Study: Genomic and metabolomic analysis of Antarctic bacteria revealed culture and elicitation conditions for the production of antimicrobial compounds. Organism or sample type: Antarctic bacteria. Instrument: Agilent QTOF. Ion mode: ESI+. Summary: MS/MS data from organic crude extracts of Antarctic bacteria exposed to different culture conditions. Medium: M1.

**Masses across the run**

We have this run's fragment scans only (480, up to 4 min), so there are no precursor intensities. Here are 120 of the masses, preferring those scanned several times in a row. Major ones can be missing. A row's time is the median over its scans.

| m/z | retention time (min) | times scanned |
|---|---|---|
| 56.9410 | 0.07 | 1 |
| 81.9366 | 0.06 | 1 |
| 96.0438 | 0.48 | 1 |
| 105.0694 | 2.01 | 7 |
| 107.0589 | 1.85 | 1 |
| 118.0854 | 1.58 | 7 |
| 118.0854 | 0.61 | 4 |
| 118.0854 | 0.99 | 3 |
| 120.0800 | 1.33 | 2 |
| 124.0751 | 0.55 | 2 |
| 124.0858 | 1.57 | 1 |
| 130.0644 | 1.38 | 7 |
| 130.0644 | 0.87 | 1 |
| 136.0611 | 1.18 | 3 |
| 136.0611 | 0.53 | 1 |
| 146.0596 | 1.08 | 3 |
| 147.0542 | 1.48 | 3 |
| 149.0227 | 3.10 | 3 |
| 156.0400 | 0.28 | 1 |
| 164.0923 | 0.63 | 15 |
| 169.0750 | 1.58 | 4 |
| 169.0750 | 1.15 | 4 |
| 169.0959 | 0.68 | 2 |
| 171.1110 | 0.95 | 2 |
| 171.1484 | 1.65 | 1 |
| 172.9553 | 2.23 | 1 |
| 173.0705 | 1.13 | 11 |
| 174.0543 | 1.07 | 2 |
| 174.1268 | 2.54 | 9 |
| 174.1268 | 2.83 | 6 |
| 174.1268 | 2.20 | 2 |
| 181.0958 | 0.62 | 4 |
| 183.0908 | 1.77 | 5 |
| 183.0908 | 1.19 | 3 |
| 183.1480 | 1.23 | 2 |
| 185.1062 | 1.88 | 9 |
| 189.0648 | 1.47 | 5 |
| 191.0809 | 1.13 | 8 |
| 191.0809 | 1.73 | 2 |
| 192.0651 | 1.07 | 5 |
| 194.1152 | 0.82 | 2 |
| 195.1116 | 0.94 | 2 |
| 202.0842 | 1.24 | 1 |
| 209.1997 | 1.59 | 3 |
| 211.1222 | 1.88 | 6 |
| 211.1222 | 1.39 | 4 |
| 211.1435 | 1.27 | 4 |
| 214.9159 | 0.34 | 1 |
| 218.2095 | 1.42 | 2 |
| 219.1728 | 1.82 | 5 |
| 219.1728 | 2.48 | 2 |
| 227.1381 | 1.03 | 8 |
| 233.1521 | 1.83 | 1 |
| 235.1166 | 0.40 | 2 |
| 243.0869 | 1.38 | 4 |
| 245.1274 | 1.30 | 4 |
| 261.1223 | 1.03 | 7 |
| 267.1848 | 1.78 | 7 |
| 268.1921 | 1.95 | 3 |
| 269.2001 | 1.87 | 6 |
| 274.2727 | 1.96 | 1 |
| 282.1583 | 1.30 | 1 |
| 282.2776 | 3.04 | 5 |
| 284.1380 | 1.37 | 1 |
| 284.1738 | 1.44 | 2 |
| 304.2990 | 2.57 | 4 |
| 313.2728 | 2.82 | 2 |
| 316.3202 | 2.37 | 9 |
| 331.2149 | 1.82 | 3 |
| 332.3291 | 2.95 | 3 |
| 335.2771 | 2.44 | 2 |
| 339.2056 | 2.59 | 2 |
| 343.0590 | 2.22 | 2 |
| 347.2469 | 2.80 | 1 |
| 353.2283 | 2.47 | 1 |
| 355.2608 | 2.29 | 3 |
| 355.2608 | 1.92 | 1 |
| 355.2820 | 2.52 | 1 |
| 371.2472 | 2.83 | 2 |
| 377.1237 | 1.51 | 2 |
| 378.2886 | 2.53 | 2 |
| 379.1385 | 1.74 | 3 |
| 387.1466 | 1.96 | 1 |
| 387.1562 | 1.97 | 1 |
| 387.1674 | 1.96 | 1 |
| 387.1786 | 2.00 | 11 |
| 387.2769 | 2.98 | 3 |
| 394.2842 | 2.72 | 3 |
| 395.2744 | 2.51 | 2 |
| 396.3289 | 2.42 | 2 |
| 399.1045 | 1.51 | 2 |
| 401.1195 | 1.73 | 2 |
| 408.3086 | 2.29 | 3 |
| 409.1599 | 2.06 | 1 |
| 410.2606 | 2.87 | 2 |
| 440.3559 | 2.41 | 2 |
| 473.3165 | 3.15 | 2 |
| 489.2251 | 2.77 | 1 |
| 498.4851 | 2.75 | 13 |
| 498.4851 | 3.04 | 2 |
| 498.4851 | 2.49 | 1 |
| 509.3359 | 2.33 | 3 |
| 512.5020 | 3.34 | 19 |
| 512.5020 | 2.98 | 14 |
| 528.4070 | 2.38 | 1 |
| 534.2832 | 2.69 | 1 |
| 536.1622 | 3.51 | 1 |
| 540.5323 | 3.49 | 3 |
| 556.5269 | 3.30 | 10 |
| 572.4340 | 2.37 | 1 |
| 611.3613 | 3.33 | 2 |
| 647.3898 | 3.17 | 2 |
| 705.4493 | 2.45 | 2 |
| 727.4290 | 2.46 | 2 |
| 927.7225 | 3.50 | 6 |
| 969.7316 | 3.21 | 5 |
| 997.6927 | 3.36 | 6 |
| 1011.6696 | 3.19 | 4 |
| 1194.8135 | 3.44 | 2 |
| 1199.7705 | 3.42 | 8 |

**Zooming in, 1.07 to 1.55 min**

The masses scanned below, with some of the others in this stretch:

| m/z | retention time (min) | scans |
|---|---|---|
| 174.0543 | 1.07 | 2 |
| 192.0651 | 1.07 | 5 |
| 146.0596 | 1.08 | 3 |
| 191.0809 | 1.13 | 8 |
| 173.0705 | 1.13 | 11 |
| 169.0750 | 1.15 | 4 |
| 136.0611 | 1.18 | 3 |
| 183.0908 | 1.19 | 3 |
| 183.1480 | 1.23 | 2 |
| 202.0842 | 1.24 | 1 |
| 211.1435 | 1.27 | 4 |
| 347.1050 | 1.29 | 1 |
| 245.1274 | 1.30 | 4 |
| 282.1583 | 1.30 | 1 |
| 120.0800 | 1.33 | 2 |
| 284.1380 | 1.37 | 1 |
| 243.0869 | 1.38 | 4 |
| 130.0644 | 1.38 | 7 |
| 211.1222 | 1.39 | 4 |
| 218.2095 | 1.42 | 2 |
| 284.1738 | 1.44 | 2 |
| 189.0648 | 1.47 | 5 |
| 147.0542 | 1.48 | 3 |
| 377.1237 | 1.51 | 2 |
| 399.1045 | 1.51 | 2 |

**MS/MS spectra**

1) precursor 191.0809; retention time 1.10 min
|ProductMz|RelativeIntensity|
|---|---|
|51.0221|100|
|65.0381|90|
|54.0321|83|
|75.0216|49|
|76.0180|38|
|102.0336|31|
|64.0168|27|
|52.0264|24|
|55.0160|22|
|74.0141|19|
Likely formula C10H10N2O2 ([M+H]+, ion C10H11N2O2+).
Fragment ions:
51.0221 = C4H3+
54.0321 = C3H4N+
55.0160 = C3H3O+
64.0168 = C4H2N+
65.0381 = C5H5+
102.0336 = C7H4N+ (C3H7NO2 lost)

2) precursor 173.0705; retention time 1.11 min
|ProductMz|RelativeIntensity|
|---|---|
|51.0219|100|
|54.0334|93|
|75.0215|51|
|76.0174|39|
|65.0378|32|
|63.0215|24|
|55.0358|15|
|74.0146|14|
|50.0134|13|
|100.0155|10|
Elutes with scan 1, and together they fit one molecule, C10H10N2O2, as [M+H]+ there and [M+H-H2O]+ here. So this ion is probably C10H9N2O+.
Fragment ions:
51.0219 = C4H3+
54.0334 = C3H4N+
63.0215 = C5H3+
65.0378 = C5H5+

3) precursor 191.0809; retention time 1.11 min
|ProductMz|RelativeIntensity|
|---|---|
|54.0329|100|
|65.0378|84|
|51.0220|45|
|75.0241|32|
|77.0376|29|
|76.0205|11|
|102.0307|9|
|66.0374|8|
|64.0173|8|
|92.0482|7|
Likely formula C10H10N2O2 ([M+H]+, ion C10H11N2O2+).
Fragment ions:
51.0220 = C4H3+
54.0329 = C3H4N+
64.0173 = C4H2N+
65.0378 = C5H5+
77.0376 = C6H5+
92.0482 = C6H6N+ (C4H5NO2 lost)

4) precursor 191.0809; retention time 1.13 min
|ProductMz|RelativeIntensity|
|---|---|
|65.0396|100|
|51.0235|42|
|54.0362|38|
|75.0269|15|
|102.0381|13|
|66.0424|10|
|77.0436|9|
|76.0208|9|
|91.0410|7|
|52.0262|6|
Composition C10H11N2O2+; not identified further. This ion alone may not settle the call.
Fragment ions:
51.0235 = C4H3+
65.0396 = C5H5+

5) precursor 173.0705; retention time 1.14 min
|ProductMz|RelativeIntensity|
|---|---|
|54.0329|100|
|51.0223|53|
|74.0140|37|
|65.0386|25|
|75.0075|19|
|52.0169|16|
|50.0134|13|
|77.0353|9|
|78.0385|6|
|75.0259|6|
Appears at about the same time as scan 1, and together they fit one molecule, C10H10N2O2, as [M+H]+ there and [M+H-H2O]+ here. So this ion is probably C10H9N2O+.
Fragment ions:
51.0223 = C4H3+
52.0169 = C3H2N+
54.0329 = C3H4N+
65.0386 = C5H5+

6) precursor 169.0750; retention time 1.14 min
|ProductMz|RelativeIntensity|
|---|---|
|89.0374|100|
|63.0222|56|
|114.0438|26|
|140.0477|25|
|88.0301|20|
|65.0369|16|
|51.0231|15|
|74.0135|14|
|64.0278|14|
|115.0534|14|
Tentatively Norharman, c1ccc2c(c1)[nH]c1cnccc12 (C11H8N2, [M+H]+).
Fragment ions:
51.0231 = C4H3+
63.0222 = C5H3+
65.0369 = C5H5+
89.0374 = C7H5+ (C4H4N2 lost)
115.0534 = C9H7+ (C2H2N2 lost)
140.0477 = C10H6N+ (CH3N lost)
Structure candidates for C11H8N2 [M+H]+, most likely first:
Norharman, c1ccc2c(c1)[nH]c1cnccc12 (52%)
C1=Cc2c[nH]c3cccc(c23)C=N1 (4%)
not listed (44%)

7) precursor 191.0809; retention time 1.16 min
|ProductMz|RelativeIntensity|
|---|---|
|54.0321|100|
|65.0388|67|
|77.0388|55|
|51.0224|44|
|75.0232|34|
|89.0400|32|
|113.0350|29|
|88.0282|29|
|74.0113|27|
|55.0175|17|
Likely formula C10H10N2O2 ([M+H]+, ion C10H11N2O2+).
Fragment ions:
51.0224 = C4H3+
54.0321 = C3H4N+
55.0175 = C3H3O+
65.0388 = C5H5+
77.0388 = C6H5+
113.0350 = C4H5N2O2+ (C6H6 lost)

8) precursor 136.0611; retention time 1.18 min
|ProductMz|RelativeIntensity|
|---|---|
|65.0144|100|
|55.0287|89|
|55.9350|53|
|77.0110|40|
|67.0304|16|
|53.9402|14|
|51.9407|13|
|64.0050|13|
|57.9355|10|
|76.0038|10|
Composition C5H6N5+; not identified further. This scan alone may not settle the call.
Fragment ions:
55.0287 = C2H3N2+ (C3H3N3 lost)
65.0144 = C3HN2+ (C2H5N3 lost)
67.0304 = C3H3N2+ (C2H3N3 lost)

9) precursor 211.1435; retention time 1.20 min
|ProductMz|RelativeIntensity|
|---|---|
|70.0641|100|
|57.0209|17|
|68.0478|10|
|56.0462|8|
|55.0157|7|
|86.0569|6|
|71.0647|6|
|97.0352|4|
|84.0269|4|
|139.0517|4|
Likely formula C11H18N2O2 ([M+H]+, ion C11H19N2O2+). Class: Carboxylic acids and derivatives.
Fragment ions:
68.0478 = C4H6N+
70.0641 = C4H8N+
Structure candidates for C11H18N2O2 [M+H]+, most likely first:
Cyclo(proline-leucine), CC(C)CC1NC(=O)C2CCCN2C1=O (48%)
not listed (52%)

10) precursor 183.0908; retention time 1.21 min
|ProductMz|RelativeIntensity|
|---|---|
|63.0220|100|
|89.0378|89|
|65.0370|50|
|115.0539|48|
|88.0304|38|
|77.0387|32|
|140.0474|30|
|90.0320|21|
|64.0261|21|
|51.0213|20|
Tentatively Harman, Cc1nccc2c1[nH]c1ccccc12 (C12H10N2, [M+H]+).
Fragment ions:
51.0213 = C4H3+
63.0220 = C5H3+
65.0370 = C5H5+
77.0387 = C6H5+
89.0378 = C7H5+ (C5H6N2 lost)
90.0320 = C6H4N+ (C6H7N lost)
115.0539 = C9H7+ (C3H4N2 lost)
140.0474 = C10H6N+ (C2H5N lost)
Structure candidates for C12H10N2 [M+H]+, most likely first:
Harman, Cc1nccc2c1[nH]c1ccccc12 (52%)
Marinoquinoline A, Cc1nc2ccccc2c2cc[nH]c12 (3%)
not listed (45%)

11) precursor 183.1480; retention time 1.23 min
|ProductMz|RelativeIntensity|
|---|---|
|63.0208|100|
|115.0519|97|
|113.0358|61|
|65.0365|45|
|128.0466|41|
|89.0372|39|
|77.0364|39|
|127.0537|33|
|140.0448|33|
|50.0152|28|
Best ion formula, uncertain: C10H19N2O+. This scan alone may not settle the call. Some main peaks are unassigned, so the spectrum may be mixed.

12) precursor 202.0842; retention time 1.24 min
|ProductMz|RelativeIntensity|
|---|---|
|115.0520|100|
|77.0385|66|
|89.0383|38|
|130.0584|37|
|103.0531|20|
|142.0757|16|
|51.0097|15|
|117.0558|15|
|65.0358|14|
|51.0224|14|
Small ions: 77.0385 C6H5+.

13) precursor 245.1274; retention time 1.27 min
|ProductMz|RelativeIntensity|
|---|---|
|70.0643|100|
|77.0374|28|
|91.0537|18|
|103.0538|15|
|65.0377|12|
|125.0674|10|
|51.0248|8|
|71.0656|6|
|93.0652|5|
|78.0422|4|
Composition C14H17N2O2+; not identified further.
Fragment ions:
65.0377 = C5H5+
70.0643 = C4H8N+
77.0374 = C6H5+
91.0537 = C7H7+
93.0652 = C2H9N2O2+
103.0538 = C8H7+

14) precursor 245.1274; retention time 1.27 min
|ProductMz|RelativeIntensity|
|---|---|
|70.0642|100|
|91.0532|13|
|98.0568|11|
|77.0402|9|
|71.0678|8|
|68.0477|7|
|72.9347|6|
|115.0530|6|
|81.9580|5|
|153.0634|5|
[M+H]+ of C14H16N2O2; a weak lead is cyclo(L-Phe-D-Pro), O=C1NC(Cc2ccccc2)C(=O)N2CCCC12 or something close to it.
Fragment ions:
68.0477 = C4H6N+
70.0642 = C4H8N+
91.0532 = C7H7+
115.0530 = C9H7+

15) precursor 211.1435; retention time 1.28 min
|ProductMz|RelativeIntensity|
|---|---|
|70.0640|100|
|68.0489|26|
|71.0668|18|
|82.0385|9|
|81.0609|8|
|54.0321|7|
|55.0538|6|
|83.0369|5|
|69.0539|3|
Likely formula C11H18N2O2 ([M+H]+, ion C11H19N2O2+). Class: Carboxylic acids and derivatives.
Fragment ions:
54.0321 = C3H4N+
55.0538 = C4H7+
68.0489 = C4H6N+
70.0640 = C4H8N+
Structure candidates for C11H18N2O2 [M+H]+, most likely first:
Cyclo(proline-leucine), CC(C)CC1NC(=O)C2CCCN2C1=O (49%)
not listed (51%)

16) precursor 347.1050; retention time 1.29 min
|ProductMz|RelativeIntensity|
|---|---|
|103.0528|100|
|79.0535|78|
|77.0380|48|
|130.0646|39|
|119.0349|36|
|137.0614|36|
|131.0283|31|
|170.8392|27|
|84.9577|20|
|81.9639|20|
Formula candidates: C17H19N2O4S+ 0.68. Top candidate: [M+H]+ of C17H18N2O4S. Assuming C17H19N2O4S+: fragments: 137.0614 C5H13O2S+, 131.0283 C4H7N2OS+, 130.0646 C9H8N+, 119.0349 C4H7O4+, 103.0528 C8H7+, 79.0535 C6H7+, 77.0380 C6H5+.

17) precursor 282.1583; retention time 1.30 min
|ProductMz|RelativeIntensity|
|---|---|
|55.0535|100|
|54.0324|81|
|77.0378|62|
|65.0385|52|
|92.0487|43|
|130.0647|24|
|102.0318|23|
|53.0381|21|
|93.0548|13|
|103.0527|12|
Likely formula C17H19N3O ([M+H]+, ion C17H20N3O+).
Fragment ions:
53.0381 = C4H5+
54.0324 = C3H4N+
55.0535 = C4H7+
65.0385 = C5H5+
77.0378 = C6H5+
92.0487 = C6H6N+
103.0527 = C8H7+
130.0647 = C9H8N+

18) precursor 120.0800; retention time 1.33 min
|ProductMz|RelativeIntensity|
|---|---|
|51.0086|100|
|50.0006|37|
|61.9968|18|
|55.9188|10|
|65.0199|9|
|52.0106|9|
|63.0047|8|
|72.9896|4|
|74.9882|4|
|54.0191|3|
Best ion formula, uncertain: C8H10N+. This scan alone may not settle the call.

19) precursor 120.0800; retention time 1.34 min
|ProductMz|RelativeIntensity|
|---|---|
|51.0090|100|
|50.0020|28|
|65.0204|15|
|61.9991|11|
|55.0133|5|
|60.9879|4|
Composition C8H10N+; not identified further. May be an in-source fragment.
Fragment ions:
50.0020 = C3N+ (C5H10 lost)

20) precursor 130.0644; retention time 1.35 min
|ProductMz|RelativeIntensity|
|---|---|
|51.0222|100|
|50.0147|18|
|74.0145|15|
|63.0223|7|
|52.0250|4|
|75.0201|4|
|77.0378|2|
[M+H]+ of Quinoline (C9H7N); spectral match. c1ccc2ncccc2c1. (Organoheterocyclic compounds > Quinolines and derivatives).
Fragment ions:
51.0222 = C4H3+ (C5H5N lost)
63.0223 = C5H3+ (C4H5N lost)
77.0378 = C6H5+ phenyl

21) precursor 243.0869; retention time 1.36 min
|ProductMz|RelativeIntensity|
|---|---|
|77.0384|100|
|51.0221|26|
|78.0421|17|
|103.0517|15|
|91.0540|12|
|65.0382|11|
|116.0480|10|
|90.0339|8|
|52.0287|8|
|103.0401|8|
Level 3: C12H10N4O2 | [M+H]+ | lumichrome or isomer | Cc1cc2nc3[nH]c(=O)[nH]c(=O)c3nc2cc1C. Belongs to Pteridines and derivatives.
Fragment ions:
51.0221 = C4H3+
65.0382 = C5H5+
77.0384 = C6H5+
90.0339 = C6H4N+
91.0540 = C7H7+
116.0480 = C8H6N+

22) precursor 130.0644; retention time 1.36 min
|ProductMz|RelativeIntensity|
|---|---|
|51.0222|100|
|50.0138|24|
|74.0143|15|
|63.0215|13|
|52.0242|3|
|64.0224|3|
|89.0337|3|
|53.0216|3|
Composition C9H8N+; not identified further. Class: Quinolines and derivatives.
Fragment ions:
51.0222 = C4H3+ (C5H5N lost)
63.0215 = C5H3+ (C4H5N lost)

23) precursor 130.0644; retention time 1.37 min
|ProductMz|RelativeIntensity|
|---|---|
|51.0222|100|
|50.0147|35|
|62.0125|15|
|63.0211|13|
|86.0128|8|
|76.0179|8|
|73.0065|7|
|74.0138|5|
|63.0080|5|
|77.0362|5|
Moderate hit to Quinoline, c1ccc2ncccc2c1; C9H7N as [M+H]+. The formula is firmer than the structure. Belongs to Organoheterocyclic compounds > Quinolines and derivatives.
Fragment ions:
51.0222 = C4H3+ (C5H5N lost)
63.0211 = C5H3+ (C4H5N lost)

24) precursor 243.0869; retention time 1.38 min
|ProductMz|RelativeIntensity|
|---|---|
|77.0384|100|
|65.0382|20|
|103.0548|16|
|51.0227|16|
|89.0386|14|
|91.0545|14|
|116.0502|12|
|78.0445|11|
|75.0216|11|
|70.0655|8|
Level 3: C12H10N4O2 | [M+H]+ | lumichrome or isomer | O=c1[nH]c(=O)c2nc3cc(C)c(C)cc3nc2[nH]1. (Organoheterocyclic compounds / Pteridines and derivatives).
Fragment ions:
51.0227 = C4H3+
65.0382 = C5H5+
77.0384 = C6H5+
89.0386 = C7H5+
91.0545 = C7H7+
103.0548 = C8H7+
116.0502 = C8H6N+

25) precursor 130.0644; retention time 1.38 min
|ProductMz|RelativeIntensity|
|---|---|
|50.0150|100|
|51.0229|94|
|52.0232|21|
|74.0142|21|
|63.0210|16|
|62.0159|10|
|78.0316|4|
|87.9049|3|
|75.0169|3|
Quinoline, C9H7N, [M+H]+, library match (level 2). SMILES c12ccccc1cccn2. Belongs to Quinolines and derivatives.
Fragment ions:
51.0229 = C4H3+ (C5H5N lost)

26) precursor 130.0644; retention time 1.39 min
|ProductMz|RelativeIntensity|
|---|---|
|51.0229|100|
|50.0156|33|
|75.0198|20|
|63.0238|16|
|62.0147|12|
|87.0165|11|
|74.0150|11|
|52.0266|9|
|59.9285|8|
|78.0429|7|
Composition C9H8N+; not identified further. Class: Quinolines and derivatives.
Fragment ions:
51.0229 = C4H3+ (C5H5N lost)
63.0238 = C5H3+ (C4H5N lost)

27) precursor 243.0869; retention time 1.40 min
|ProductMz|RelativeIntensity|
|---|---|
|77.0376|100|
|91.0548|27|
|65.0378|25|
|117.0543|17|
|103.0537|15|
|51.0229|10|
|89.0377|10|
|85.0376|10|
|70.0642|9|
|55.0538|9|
C12H10N4O2, [M+H]+: lumichrome or an isomer (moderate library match). Cc1cc2nc3[nH]c(=O)[nH]c(=O)c3nc2cc1C. (Organoheterocyclic compounds / Pteridines and derivatives).
Fragment ions:
51.0229 = C4H3+
65.0378 = C5H5+
77.0376 = C6H5+
89.0377 = C7H5+
91.0548 = C7H7+
103.0537 = C8H7+

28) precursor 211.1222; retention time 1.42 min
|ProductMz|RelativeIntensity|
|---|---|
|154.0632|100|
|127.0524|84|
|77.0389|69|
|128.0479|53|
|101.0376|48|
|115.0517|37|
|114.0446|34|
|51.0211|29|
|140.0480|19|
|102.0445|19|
Likely formula C14H14N2 ([M+H]+, ion C14H15N2+).
Fragment ions:
51.0211 = C4H3+
77.0389 = C6H5+
101.0376 = C8H5+
127.0524 = C10H7+ (C4H8N2 lost)
128.0479 = C9H6N+ (C5H9N lost)
140.0480 = C10H6N+ (C4H9N lost)
154.0632 = C11H8N+ (C3H7N lost)
Structure candidates for C14H14N2 [M+H]+, most likely first:
1-propyl-9H-pyrido[3,4-b]indole, CCCc1nccc2c1[nH]c1ccccc12 (41%)
not listed (59%)

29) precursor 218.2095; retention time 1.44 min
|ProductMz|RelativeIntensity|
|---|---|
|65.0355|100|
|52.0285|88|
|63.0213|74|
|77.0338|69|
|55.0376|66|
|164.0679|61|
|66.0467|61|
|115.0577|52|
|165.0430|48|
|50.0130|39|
Best ion formula, uncertain: C12H28NO2+. This scan alone may not settle the call. Some main peaks are unassigned, so the spectrum may be mixed.

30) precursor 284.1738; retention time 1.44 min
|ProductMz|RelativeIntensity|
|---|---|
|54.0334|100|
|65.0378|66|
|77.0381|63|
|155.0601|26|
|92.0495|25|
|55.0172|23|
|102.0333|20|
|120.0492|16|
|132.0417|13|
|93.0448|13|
Small ions: 92.0495 C6H6N+, 55.0172 C3H3O+, 54.0334 C3H4N+.

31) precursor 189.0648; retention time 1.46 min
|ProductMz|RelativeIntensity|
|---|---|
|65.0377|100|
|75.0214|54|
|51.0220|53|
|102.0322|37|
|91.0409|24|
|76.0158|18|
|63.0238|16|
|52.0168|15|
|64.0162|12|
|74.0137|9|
Composition C10H9N2O2+; not identified further.
Fragment ions:
51.0220 = C4H3+
52.0168 = C3H2N+
63.0238 = C5H3+
65.0377 = C5H5+
102.0322 = C7H4N+ (C3H5NO2 lost)

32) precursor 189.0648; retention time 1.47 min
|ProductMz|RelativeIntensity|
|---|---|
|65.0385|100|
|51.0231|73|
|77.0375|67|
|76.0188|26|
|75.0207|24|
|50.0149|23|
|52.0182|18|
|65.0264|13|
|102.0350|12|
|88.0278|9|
Composition C10H9N2O2+; not identified further.
Fragment ions:
51.0231 = C4H3+
52.0182 = C3H2N+
65.0385 = C5H5+
77.0375 = C6H5+
102.0350 = C7H4N+ (C3H5NO2 lost)

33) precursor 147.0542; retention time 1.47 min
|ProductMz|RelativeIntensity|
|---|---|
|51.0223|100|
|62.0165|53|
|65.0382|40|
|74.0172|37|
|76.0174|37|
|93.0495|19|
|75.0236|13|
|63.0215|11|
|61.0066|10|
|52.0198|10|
Best ion formula, uncertain: C8H7N2O+.
Fragment ions:
51.0223 = C4H3+ (C4H4N2O lost)
65.0382 = C5H5+ (C3H2N2O lost)

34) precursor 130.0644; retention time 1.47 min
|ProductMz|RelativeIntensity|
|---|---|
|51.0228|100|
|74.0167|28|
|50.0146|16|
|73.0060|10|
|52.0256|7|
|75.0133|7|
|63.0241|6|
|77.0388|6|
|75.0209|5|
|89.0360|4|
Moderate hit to Quinoline, c1ccc2ncccc2c1; C9H7N as [M+H]+. The formula is firmer than the structure. Class: Organoheterocyclic compounds / Quinolines and derivatives.
Fragment ions:
51.0228 = C4H3+ (C5H5N lost)
63.0241 = C5H3+ (C4H5N lost)
77.0388 = C6H5+ (C3H3N lost)

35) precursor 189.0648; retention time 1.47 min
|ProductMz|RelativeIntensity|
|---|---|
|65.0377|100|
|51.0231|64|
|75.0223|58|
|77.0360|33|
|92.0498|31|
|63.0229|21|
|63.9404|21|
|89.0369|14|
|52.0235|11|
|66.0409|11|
Likely formula C10H8N2O2 ([M+H]+, ion C10H9N2O2+).
Fragment ions:
51.0231 = C4H3+
63.0229 = C5H3+
65.0377 = C5H5+
89.0369 = C7H5+
92.0498 = C6H6N+ (C4H3NO2 lost)
Structure candidates for C10H8N2O2 [M+H]+, most likely first:
6-hydroxy-2-phenylpyridazin-3-one, O=c1ccc(O)nn1-c1ccccc1 (18%)
2-Acetyl-4(3H)-quinazolinone, CC(=O)c1nc2ccccc2c(=O)[nH]1 (6%)
not listed (76%)

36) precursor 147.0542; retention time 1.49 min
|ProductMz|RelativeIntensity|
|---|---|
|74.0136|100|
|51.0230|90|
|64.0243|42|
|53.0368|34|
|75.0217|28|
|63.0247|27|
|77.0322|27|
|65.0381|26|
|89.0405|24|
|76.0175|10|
Likely formula C8H6N2O ([M+H]+, ion C8H7N2O+).
Fragment ions:
51.0230 = C4H3+ (C4H4N2O lost)
53.0368 = C4H5+ (C4H2N2O lost)
65.0381 = C5H5+ (C3H2N2O lost)
Structure candidates for C8H6N2O [M+H]+, most likely first:
(NE)-N-[isocyano(phenyl)methylidene]hydroxylamine, [C-]#[N+]C(=NO)c1ccccc1 (5%)
cyclopenta[c]pyran-1-yldiazene, N=Nc1occc2cccc1-2 (4%)
2-phenyl-1,3,4-oxadiazole, c1ccc(-c2nnco2)cc1 (3%)
not listed (88%)

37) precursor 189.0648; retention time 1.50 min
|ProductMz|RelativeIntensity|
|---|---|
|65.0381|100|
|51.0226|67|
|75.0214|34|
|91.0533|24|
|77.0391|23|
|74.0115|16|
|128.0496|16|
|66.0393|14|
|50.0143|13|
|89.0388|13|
Composition C10H9N2O2+; not identified further.
Fragment ions:
51.0226 = C4H3+
65.0381 = C5H5+
77.0391 = C6H5+
89.0388 = C7H5+
91.0533 = C7H7+ (C3H2N2O2 lost)
128.0496 = C9H6N+ (CH3NO2 lost)

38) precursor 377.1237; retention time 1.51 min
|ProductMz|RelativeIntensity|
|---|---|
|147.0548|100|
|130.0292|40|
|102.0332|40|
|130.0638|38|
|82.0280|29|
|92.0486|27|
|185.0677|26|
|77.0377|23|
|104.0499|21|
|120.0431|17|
Small ions: 104.0499 C7H6N+.

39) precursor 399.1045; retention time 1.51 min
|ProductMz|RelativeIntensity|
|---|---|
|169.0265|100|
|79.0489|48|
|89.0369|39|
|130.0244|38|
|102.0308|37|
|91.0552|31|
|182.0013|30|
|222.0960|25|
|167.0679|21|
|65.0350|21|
Appears at about the same time as scan 35, and the two masses fit one molecule, C10H8N2O2, as [M+H]+ there and [2M+Na]+ here. From this scan alone: Unassigned.

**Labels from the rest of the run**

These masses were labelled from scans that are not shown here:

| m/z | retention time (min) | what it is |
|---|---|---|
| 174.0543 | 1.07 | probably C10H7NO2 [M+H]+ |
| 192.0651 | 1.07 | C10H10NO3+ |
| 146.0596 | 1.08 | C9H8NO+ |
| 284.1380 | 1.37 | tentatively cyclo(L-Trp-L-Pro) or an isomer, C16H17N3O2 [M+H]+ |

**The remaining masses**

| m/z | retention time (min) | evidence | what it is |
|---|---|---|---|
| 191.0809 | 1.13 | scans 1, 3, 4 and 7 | probably C10H10N2O2 [M+H]+ |
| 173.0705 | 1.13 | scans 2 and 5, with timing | probably [M+H-H2O]+ of the molecule that gives 191.0809 (C10H10N2O2) |
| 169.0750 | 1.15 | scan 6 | tentatively Norharman, C11H8N2 [M+H]+ |
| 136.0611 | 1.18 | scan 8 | probably C5H6N5+ |
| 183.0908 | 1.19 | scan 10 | tentatively Harman, C12H10N2 [M+H]+ |
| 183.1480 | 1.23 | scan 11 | tentatively C10H19N2O+ (the spectrum may be mixed) |
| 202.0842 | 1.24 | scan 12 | unknown |
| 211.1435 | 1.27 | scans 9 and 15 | probably C11H18N2O2 [M+H]+ |
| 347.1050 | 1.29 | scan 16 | unknown |
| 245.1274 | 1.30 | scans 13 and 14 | tentatively cyclo(L-Phe-D-Pro) or an isomer, C14H16N2O2 [M+H]+ |
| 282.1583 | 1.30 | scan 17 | probably C17H19N3O [M+H]+ |
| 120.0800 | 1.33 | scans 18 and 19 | tentatively C8H10N+ |
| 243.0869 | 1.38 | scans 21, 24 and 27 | tentatively lumichrome or an isomer, C12H10N4O2 [M+H]+ |
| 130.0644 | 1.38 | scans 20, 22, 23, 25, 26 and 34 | putatively Quinoline, C9H7N [M+H]+ |
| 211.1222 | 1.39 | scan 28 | probably C14H14N2 [M+H]+ |
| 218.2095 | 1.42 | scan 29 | tentatively C12H28NO2+ (the spectrum may be mixed) |
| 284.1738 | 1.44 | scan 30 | unknown |
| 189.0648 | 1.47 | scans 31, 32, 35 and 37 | probably C10H8N2O2 [M+H]+ |
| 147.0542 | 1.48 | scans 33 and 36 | probably C8H6N2O [M+H]+ |
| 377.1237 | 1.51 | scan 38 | unknown |
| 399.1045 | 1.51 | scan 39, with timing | probably [2M+Na]+ of the molecule that gives 189.0648 (C10H8N2O2) |

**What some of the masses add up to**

- At 1.13 min, 2 masses probably come from one molecule, C10H10N2O2: 191.0809 [M+H]+ and 173.0705 [M+H-H2O]+.
- At 1.47 min, 2 masses probably come from one molecule, C10H8N2O2: 189.0648 [M+H]+ and 399.1045 [2M+Na]+.